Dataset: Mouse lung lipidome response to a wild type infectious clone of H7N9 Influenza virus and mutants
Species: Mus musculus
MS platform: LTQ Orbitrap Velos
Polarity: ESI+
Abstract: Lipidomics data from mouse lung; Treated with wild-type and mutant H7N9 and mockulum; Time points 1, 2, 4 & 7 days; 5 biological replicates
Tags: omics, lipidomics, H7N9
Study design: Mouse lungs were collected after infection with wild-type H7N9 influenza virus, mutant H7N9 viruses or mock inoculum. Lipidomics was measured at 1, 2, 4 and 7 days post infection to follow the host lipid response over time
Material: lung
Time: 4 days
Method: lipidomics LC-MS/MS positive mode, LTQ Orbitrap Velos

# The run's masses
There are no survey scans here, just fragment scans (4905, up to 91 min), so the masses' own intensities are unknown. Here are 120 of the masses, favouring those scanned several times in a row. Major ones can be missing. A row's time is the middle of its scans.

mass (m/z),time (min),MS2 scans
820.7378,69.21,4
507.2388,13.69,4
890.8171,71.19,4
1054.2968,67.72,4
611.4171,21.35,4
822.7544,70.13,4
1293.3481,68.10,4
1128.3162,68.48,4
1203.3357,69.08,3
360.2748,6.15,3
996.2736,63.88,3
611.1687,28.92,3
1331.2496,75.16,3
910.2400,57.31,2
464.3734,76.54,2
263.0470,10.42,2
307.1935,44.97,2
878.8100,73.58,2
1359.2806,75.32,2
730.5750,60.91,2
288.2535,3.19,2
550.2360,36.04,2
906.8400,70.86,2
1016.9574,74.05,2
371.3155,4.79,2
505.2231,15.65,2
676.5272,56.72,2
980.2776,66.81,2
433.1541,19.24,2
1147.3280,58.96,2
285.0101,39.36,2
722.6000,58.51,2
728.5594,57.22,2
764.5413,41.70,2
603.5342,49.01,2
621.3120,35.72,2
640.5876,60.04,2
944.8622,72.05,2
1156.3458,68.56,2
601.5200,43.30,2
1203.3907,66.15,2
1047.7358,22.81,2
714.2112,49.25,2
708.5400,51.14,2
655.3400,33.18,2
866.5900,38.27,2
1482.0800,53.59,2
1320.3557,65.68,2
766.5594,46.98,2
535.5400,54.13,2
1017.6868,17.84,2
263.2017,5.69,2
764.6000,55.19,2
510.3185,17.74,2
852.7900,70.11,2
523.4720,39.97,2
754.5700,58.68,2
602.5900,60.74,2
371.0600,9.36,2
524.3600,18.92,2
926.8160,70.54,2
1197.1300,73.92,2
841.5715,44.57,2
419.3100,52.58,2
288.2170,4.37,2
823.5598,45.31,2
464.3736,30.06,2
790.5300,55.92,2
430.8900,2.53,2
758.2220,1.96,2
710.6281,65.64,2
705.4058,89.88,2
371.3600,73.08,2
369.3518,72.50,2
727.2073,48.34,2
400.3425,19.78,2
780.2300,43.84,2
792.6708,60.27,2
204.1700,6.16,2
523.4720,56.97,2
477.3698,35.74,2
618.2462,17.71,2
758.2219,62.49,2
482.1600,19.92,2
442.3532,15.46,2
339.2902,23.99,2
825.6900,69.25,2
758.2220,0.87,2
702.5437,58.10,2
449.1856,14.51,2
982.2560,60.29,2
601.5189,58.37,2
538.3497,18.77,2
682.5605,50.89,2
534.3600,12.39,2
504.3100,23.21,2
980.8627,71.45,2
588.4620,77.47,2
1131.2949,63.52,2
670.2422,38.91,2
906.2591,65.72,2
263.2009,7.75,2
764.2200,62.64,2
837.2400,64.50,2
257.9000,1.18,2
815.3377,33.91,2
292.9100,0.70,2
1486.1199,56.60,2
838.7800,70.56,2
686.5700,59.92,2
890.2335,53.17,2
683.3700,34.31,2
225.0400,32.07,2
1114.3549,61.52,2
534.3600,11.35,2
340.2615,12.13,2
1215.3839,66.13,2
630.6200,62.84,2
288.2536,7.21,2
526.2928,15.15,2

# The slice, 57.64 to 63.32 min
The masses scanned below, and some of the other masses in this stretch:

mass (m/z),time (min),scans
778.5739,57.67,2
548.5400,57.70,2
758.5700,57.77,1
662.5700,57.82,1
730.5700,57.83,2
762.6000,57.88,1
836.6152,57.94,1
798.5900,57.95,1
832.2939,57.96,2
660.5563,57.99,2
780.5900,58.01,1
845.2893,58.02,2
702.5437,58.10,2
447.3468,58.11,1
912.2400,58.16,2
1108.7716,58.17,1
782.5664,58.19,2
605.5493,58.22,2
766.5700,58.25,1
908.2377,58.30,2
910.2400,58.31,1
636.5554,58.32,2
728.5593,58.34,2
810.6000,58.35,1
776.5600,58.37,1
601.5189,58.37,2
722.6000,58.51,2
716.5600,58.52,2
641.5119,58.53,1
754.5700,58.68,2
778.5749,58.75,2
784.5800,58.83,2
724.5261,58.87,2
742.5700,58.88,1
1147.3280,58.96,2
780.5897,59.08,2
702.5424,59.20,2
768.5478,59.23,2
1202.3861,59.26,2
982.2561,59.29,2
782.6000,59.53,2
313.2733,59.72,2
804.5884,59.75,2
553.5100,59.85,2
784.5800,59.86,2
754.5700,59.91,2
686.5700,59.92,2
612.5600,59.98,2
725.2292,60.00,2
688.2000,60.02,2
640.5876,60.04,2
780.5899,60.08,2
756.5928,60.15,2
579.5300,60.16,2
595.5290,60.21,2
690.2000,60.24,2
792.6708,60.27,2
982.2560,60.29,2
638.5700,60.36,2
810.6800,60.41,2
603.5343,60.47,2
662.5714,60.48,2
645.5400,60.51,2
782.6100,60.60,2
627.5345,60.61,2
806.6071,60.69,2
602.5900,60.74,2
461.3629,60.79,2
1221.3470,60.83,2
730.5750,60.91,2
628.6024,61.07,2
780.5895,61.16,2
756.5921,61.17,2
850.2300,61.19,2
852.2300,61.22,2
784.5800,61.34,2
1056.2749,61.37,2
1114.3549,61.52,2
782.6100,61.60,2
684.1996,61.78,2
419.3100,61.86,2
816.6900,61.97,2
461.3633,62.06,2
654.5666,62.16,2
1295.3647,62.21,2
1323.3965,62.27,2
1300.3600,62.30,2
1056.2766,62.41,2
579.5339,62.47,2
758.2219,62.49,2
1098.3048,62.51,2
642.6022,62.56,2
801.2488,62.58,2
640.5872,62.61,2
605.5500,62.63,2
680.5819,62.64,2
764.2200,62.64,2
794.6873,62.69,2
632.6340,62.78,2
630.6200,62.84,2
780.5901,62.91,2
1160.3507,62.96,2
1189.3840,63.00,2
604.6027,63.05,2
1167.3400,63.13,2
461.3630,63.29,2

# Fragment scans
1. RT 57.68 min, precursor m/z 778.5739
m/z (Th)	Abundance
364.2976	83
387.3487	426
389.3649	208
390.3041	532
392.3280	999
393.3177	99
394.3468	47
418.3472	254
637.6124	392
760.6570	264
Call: Likely the lipid PE 40:4 (C45H82NO8P, [M+H-H2O]+). Estimated probability 0.73.
Peaks: 364.2976: C19H43NO3P+; 387.3487: C23H47O4+; 389.3649: C26H47NO+•; 392.3280: C21H47NO3P+; 418.3472: C30H44N+

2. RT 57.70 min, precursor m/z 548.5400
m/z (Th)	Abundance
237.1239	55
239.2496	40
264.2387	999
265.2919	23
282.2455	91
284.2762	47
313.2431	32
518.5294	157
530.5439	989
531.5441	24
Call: Ion formula C36H70NO2+; adduct and structure open. A better scan would help confirm this. Much of the strong signal is not assigned to this ion.

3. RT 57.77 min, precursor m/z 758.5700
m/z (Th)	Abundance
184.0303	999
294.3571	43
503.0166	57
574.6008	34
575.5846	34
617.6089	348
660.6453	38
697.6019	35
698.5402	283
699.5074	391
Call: Tentatively the lipid PC 34:2 (C42H80NO8P, [M+H]+). Estimated probability 0.56.

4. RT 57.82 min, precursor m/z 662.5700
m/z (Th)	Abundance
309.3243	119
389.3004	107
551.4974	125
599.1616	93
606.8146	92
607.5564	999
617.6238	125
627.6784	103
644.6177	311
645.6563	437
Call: Best ion formula, uncertain: C41H76NO5+. A better scan would help confirm this.

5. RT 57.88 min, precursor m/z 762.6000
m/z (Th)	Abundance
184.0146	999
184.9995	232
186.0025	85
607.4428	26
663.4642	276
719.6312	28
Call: Best ion formula, uncertain: C42H85NO8P+. A better scan would help confirm this.

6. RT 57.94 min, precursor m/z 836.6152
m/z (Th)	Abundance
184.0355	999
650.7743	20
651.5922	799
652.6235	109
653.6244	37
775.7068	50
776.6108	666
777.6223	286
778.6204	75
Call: Likely the lipid PC 38:2 (C46H88NO8P, [M+Na]+). This ion alone may not settle the call. Estimated probability 0.73.
Peaks: 652.6235: C41H82NO4+

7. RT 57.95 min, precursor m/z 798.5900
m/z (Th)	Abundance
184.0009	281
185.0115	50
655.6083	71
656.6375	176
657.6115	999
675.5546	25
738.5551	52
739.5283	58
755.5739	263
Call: Best ion formula, uncertain: C45H83NO8P+. What was isolated is the M+2 isotope of that ion. Estimated probability 0.52.

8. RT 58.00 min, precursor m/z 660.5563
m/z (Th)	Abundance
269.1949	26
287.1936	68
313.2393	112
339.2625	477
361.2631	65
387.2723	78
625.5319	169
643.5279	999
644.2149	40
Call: Best ion formula, uncertain: C41H74NO5+. Estimated probability 0.71.
Possible structures for C41H70O5 [M+NH4]+ (probability): CCCCCCCC=CCCCCCCCC(=O)OC1CCC2(C)C(CCC3C2CC(O)C2(C)C(C(C)CCC(=O)O)CCC32)C1, p=0.10; something else, p=0.90
Peaks: 313.2393: C21H31NO+•; 643.5279: C41H71O5+ (NH3 lost)

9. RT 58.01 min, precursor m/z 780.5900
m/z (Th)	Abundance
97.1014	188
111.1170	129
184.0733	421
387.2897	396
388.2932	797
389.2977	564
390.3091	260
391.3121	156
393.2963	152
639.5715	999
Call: Best ion formula, uncertain: C45H83NO7P+. A better scan would help confirm this. Estimated probability 0.67.
Peaks: 97.1014: C7H13+; 111.1170: C8H15+; 184.0733: C5H15NO4P+; 387.2897: C25H39O3+; 639.5715: C43H75O3+

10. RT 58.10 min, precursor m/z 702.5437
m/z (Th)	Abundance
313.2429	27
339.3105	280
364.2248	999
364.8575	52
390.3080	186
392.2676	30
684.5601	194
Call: C39H77NO7P+; most likely C39H76NO7P as [M+H]+. No structure assigned. A better scan would help confirm this. Estimated probability 0.92.
Peaks: 364.2248: C17H35NO5P+

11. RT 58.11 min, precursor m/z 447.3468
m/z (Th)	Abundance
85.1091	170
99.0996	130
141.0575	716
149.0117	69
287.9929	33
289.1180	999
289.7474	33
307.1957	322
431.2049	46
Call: Best ion formula, uncertain: C28H47O4+. A better scan would help confirm this. Much of the strong signal is not assigned to this ion.

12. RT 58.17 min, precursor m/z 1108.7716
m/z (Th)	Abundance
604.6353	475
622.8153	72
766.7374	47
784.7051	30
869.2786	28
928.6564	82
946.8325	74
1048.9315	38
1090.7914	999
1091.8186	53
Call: Best ion formula, uncertain: C58H110NO18+. A better scan would help confirm this. Much of the strong signal is not assigned to this ion.

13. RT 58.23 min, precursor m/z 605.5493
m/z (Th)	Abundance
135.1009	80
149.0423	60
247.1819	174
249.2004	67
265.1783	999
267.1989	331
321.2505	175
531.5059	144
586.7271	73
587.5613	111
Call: Ion formula C39H73O4+; adduct and structure open. A better scan would help confirm this.

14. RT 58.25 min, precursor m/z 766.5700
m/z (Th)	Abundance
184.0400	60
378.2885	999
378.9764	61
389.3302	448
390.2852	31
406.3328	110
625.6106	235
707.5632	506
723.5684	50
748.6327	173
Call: Best ion formula, uncertain: C44H81NO7P+. Estimated probability 0.83. Class: Glycerophospholipids.
Peaks: 184.0400: C11H6NO2+; 389.3302: C25H43NO2+•; 406.3328: C25H44NO3+; 707.5632: C42H78NO5P+•; 723.5684: C43H80O6P+ (HNCO lost)

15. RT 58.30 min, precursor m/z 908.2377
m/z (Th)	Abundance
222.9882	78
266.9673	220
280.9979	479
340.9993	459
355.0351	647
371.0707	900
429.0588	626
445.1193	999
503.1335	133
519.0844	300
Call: Reads as siloxane background ion. A better scan would help confirm this. Estimated probability 0.93.

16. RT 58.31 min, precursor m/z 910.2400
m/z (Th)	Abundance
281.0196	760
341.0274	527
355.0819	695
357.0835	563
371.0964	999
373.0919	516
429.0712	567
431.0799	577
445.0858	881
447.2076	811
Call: Reads as siloxane background ion. A better scan would help confirm this. Estimated probability 0.93.

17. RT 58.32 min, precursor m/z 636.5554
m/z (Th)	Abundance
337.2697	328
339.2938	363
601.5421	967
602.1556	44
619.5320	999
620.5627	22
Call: Best ion formula, uncertain: C39H74NO5+. Estimated probability 0.82.
Peaks: 339.2938: C24H37N+•; 601.5421: C39H71NO3+•; 619.5320: C39H71O5+ (NH3 lost)

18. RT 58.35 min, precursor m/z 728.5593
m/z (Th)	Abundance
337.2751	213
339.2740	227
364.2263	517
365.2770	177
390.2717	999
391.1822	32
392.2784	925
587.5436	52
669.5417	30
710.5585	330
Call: Best ion formula, uncertain: C41H79NO7P+.

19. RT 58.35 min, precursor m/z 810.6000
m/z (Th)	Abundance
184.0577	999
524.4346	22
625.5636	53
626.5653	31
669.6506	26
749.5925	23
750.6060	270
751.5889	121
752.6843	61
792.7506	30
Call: Best ion formula, uncertain: C46H85NO8P+. A better scan would help confirm this.

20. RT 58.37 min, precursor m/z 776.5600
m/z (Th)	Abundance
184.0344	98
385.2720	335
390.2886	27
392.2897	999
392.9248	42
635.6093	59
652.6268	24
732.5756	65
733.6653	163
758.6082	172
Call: Best ion formula, uncertain: C45H79NO7P+.

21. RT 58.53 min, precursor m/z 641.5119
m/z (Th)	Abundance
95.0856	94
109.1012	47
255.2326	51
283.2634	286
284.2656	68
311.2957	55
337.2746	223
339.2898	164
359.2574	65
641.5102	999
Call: C39H70NaO5+; most likely C39H70O5 as [M+Na]+. No structure assigned. Estimated probability 0.75. Class: Glycerolipids.
Peaks: 95.0856: C7H11+; 109.1012: C8H13+; 255.2326: C16H31O2+; 283.2634: C18H35O2+; 311.2957: C20H39O2+; 337.2746: C21H37O3+; 339.2898: C21H39O3+; 641.5102: C39H70NaO5+ precursor

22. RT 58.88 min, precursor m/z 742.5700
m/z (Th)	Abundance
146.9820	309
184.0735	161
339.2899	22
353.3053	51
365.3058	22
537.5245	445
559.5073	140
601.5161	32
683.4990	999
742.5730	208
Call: Best ion formula, uncertain: C40H82NNaO7P+. Estimated probability 0.71. Class: Glycerophospholipids.
Peaks: 146.9820: C2H5NaO4P+; 353.3053: C22H41O3+; 537.5245: C35H69O3+; 683.4990: C37H73NaO7P+ (C3H9N lost); 742.5730: C40H82NNaO7P+ precursor

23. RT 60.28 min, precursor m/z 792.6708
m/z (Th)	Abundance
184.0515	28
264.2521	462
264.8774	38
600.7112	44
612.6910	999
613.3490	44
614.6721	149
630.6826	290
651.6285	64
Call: Ion formula C48H90NO7+; adduct and structure open. A better scan would help confirm this. Much of the strong signal is not assigned to this ion.

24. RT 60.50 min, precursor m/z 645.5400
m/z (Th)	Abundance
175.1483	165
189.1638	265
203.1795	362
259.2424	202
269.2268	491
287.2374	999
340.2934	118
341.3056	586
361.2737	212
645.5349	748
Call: Best ion formula, uncertain: C39H74NaO5+. The call may need more than this one scan. Estimated probability 0.69.
Peaks: 175.1483: C13H19+; 189.1638: C14H21+; 203.1795: C15H23+; 259.2424: C19H31+; 269.2268: C20H29+; 287.2374: C20H31O+; 341.3056: C21H41O3+

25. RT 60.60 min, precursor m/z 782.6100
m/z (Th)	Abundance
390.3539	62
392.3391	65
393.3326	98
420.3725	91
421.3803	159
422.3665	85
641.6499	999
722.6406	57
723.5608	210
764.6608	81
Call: Best ion formula, uncertain: C45H85NO7P+. Estimated probability 0.60.
Peaks: 421.3803: C24H54O3P+; 641.6499: C44H83NO+•

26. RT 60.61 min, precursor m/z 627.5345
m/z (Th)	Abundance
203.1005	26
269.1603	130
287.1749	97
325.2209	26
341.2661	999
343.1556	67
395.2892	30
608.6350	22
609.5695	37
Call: Ion formula C41H71O4+; adduct and structure open. A better scan would help confirm this.

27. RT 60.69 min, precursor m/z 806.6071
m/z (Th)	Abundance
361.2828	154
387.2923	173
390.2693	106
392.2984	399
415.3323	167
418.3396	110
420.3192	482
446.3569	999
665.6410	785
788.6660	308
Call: Best ion formula, uncertain: C47H85NO7P+. A better scan would help confirm this.

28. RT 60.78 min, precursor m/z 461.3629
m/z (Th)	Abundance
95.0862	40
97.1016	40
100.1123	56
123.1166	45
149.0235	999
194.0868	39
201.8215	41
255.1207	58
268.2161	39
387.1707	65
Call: C29H49O4+; most likely C29H48O4 as [M+H]+. No structure assigned. Estimated probability 0.90.
Possible structures for C29H48O4 [M+H]+ (probability): 1-O-decyl 2-O-undecyl benzene-1,2-dicarboxylate, CCCCCCCCCCCOC(=O)c1ccccc1C(=O)OCCCCCCCCCC, p=0.16; 2-henicosoxycarbonylbenzoic acid, CCCCCCCCCCCCCCCCCCCCCOC(=O)c1ccccc1C(=O)O, p=0.10; 2-O-heptan-2-yl 1-O-tetradecyl benzene-1,2-dicarboxylate, CCCCCCCCCCCCCCOC(=O)c1ccccc1C(=O)OC(C)CCCCC, p=0.03; something else, p=0.71
Peaks: 95.0862: C7H11+; 123.1166: C9H15+; 149.0235: C8H5O3+

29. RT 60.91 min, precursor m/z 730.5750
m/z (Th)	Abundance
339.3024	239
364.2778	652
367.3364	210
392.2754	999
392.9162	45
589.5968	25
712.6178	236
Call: Ion formula C41H81NO7P+; adduct and structure open. A better scan would help confirm this.

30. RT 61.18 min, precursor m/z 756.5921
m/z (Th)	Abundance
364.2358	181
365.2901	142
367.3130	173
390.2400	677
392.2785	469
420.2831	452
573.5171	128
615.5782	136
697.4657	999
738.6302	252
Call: Best ion formula, uncertain: C43H83NO7P+. A better scan would help confirm this.

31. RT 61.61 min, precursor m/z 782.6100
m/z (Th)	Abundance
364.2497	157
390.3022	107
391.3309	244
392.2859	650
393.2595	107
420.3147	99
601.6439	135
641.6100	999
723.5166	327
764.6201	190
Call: Best ion formula, uncertain: C45H85NO7P+. A better scan would help confirm this.

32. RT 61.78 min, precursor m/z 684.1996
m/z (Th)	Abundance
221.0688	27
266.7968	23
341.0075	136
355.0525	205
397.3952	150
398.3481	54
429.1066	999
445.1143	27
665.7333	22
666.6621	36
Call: Reads as siloxane background ion. A better scan would help confirm this. Estimated probability 0.93.

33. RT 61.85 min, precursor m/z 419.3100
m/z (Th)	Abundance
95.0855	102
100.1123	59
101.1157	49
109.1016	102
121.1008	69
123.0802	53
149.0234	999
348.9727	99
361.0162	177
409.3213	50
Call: Fragments with one fitting formula: 121.1008 C9H13+, 109.1016 C8H13+, 100.1123 C6H14N+, 95.0855 C7H11+.

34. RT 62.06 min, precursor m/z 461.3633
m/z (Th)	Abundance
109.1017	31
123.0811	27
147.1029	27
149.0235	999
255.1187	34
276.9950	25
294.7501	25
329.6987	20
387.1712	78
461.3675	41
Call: C29H49O4+; most likely C29H48O4 as [M+H]+. No structure assigned. Estimated probability 0.88. Class: Benzene and substituted derivatives.
Possible structures for C29H48O4 [M+H]+ (probability): 1-O-decyl 2-O-undecyl benzene-1,2-dicarboxylate, CCCCCCCCCCCOC(=O)c1ccccc1C(=O)OCCCCCCCCCC, p=0.19; 2-henicosoxycarbonylbenzoic acid, CCCCCCCCCCCCCCCCCCCCCOC(=O)c1ccccc1C(=O)O, p=0.07; 1-O-decyl 2-O-(9-methyldecyl) benzene-1,2-dicarboxylate, CCCCCCCCCCOC(=O)c1ccccc1C(=O)OCCCCCCCCC(C)C, p=0.03; something else, p=0.71
Peaks: 149.0235: C8H5O3+; 461.3675: C29H49O4+ precursor

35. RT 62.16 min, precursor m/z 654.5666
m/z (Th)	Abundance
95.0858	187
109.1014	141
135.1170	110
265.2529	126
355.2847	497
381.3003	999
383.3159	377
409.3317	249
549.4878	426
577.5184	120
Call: Best ion formula, uncertain: C39H76NO6+.
Peaks: 95.0858: C7H11+; 109.1014: C8H13+; 135.1170: C10H15+; 265.2529: C18H33O+; 355.2847: C21H39O4+; 381.3003: C23H41O4+; 383.3159: C23H43O4+; 409.3317: C25H45O4+; 549.4878: C35H65O4+; 577.5184: C37H69O4+ (C2H7NO2 lost)

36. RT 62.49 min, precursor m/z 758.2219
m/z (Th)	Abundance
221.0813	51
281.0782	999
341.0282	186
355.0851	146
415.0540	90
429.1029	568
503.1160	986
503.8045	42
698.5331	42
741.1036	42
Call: Reads as siloxane background ion. A better scan would help confirm this. Estimated probability 0.93.

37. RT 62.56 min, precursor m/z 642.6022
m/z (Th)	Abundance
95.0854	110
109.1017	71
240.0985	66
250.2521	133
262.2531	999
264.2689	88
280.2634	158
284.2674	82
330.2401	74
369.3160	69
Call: Best ion formula, uncertain: C39H80NO5+. A better scan would help confirm this. Estimated probability 0.82.
Peaks: 95.0854: C7H11+; 109.1017: C8H13+; 262.2531: C18H32N+; 264.2689: C18H34N+; 280.2634: C18H34NO+

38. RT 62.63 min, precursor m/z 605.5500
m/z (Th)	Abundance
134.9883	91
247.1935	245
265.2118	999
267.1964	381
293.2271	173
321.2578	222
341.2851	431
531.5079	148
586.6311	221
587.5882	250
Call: Ion formula C39H73O4+; adduct and structure open. A better scan would help confirm this.

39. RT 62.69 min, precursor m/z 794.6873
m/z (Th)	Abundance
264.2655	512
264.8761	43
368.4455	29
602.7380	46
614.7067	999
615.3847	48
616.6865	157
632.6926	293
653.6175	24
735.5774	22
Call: Ion formula C48H92NO7+; adduct and structure open. A better scan would help confirm this. Much of the strong signal is not assigned to this ion.

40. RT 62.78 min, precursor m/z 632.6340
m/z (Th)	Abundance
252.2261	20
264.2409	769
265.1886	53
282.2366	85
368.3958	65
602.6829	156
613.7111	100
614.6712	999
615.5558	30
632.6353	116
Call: Ion formula C42H82NO2+; adduct and structure open. A better scan would help confirm this. Much of the strong signal is not assigned to this ion.

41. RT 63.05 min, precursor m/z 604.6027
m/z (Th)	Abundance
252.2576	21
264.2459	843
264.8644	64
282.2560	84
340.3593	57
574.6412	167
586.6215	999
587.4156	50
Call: Best ion formula, uncertain: C40H78NO2+. A better scan would help confirm this. Much of the strong signal is not assigned to this ion.

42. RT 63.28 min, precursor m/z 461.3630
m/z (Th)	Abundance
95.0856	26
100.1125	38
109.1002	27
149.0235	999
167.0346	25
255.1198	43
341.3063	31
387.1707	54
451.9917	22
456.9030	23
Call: C29H49O4+; most likely C29H48O4 as [M+H]+. No structure assigned. Estimated probability 0.90. Class: Benzene and substituted derivatives.
Possible structures for C29H48O4 [M+H]+ (probability): 1-O-decyl 2-O-undecyl benzene-1,2-dicarboxylate, CCCCCCCCCCCOC(=O)c1ccccc1C(=O)OCCCCCCCCCC, p=0.16; 2-henicosoxycarbonylbenzoic acid, CCCCCCCCCCCCCCCCCCCCCOC(=O)c1ccccc1C(=O)O, p=0.10; 2-O-heptan-2-yl 1-O-tetradecyl benzene-1,2-dicarboxylate, CCCCCCCCCCCCCCOC(=O)c1ccccc1C(=O)OC(C)CCCCC, p=0.03; something else, p=0.71
Peaks: 149.0235: C8H5O3+

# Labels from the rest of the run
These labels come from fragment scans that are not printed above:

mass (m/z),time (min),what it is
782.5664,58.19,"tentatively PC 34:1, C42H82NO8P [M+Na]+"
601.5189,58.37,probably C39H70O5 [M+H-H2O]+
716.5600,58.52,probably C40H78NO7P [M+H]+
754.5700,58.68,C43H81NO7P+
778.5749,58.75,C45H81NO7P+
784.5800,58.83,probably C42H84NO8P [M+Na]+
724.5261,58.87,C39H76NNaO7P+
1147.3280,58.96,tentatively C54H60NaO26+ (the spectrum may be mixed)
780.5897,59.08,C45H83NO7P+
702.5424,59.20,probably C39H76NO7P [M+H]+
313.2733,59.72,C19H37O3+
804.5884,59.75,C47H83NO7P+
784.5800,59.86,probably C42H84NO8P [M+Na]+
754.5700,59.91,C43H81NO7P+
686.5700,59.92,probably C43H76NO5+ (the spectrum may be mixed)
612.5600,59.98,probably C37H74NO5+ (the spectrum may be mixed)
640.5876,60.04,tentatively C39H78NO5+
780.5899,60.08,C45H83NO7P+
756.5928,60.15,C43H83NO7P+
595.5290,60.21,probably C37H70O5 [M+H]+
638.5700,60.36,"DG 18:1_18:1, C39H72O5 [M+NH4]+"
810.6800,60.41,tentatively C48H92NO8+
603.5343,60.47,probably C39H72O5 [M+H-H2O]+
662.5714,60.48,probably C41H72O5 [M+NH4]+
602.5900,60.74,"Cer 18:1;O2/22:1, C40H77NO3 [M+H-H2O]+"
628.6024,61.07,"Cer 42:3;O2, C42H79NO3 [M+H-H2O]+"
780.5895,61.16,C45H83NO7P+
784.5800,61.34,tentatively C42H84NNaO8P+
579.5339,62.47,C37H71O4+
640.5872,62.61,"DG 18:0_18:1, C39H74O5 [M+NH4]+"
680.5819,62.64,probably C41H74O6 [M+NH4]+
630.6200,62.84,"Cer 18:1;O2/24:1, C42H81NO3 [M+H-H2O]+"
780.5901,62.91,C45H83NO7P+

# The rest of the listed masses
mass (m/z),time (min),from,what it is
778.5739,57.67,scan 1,"likely PE 40:4, C45H82NO8P [M+H-H2O]+"
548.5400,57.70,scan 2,probably C36H70NO2+ (the spectrum may be mixed)
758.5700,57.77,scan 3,"tentatively PC 34:2, C42H80NO8P [M+H]+"
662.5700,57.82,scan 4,tentatively C41H76NO5+
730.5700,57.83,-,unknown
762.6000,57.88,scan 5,tentatively C42H85NO8P+
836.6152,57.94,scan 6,"likely PC 38:2, C46H88NO8P [M+Na]+"
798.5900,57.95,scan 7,perhaps an isotope peak of C45H83NO8P+
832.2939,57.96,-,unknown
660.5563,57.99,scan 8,tentatively C41H74NO5+
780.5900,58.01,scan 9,tentatively C45H83NO7P+
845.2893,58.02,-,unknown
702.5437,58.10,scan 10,probably C39H76NO7P [M+H]+
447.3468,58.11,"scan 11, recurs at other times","tentatively C28H47O4+ (the spectrum may be mixed) (perhaps background, or a peak's tail)"
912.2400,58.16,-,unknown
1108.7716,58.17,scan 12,tentatively C58H110NO18+ (the spectrum may be mixed)
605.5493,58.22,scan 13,probably C39H73O4+
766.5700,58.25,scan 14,tentatively C44H81NO7P+
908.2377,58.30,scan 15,probably a siloxane background ion
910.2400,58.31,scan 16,probably a siloxane background ion
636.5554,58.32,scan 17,tentatively C39H74NO5+
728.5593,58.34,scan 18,tentatively C41H79NO7P+
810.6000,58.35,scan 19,tentatively C46H85NO8P+
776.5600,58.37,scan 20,tentatively C45H79NO7P+
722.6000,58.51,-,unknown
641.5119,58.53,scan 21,probably C39H70O5 [M+Na]+
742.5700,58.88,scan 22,tentatively C40H82NNaO7P+
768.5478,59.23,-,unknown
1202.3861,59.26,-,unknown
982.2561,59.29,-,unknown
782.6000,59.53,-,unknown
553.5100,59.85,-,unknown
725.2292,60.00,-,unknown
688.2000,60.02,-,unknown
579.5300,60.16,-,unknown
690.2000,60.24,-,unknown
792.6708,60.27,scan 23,probably C48H90NO7+ (the spectrum may be mixed)
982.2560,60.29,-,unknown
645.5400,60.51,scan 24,tentatively C39H74NaO5+
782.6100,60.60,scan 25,tentatively C45H85NO7P+
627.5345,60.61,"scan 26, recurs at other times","probably C41H71O4+ (perhaps background, or a peak's tail)"
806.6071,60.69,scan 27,tentatively C47H85NO7P+
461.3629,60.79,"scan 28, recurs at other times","probably C29H48O4 [M+H]+ (perhaps background, or a peak's tail)"
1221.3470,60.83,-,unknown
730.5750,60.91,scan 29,probably C41H81NO7P+
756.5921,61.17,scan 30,tentatively C43H83NO7P+
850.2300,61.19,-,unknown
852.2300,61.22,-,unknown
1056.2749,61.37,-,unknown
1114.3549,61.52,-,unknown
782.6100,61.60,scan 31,tentatively C45H85NO7P+
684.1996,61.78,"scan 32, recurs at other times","probably a siloxane background ion (perhaps background, or a peak's tail)"
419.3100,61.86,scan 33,unknown
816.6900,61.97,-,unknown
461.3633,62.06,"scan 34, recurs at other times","probably C29H48O4 [M+H]+ (perhaps background, or a peak's tail)"
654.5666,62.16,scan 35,tentatively C39H76NO6+
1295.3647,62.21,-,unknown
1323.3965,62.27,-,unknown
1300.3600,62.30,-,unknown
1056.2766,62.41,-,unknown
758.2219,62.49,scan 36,probably a siloxane background ion
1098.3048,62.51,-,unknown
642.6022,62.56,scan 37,tentatively C39H80NO5+
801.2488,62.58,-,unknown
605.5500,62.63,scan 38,probably C39H73O4+
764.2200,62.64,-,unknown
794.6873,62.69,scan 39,probably C48H92NO7+ (the spectrum may be mixed)
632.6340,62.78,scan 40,probably C42H82NO2+ (the spectrum may be mixed)
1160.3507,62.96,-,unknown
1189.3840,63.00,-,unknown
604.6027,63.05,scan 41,tentatively C40H78NO2+ (the spectrum may be mixed)
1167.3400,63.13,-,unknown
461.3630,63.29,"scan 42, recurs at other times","probably C29H48O4 [M+H]+ (perhaps background, or a peak's tail)"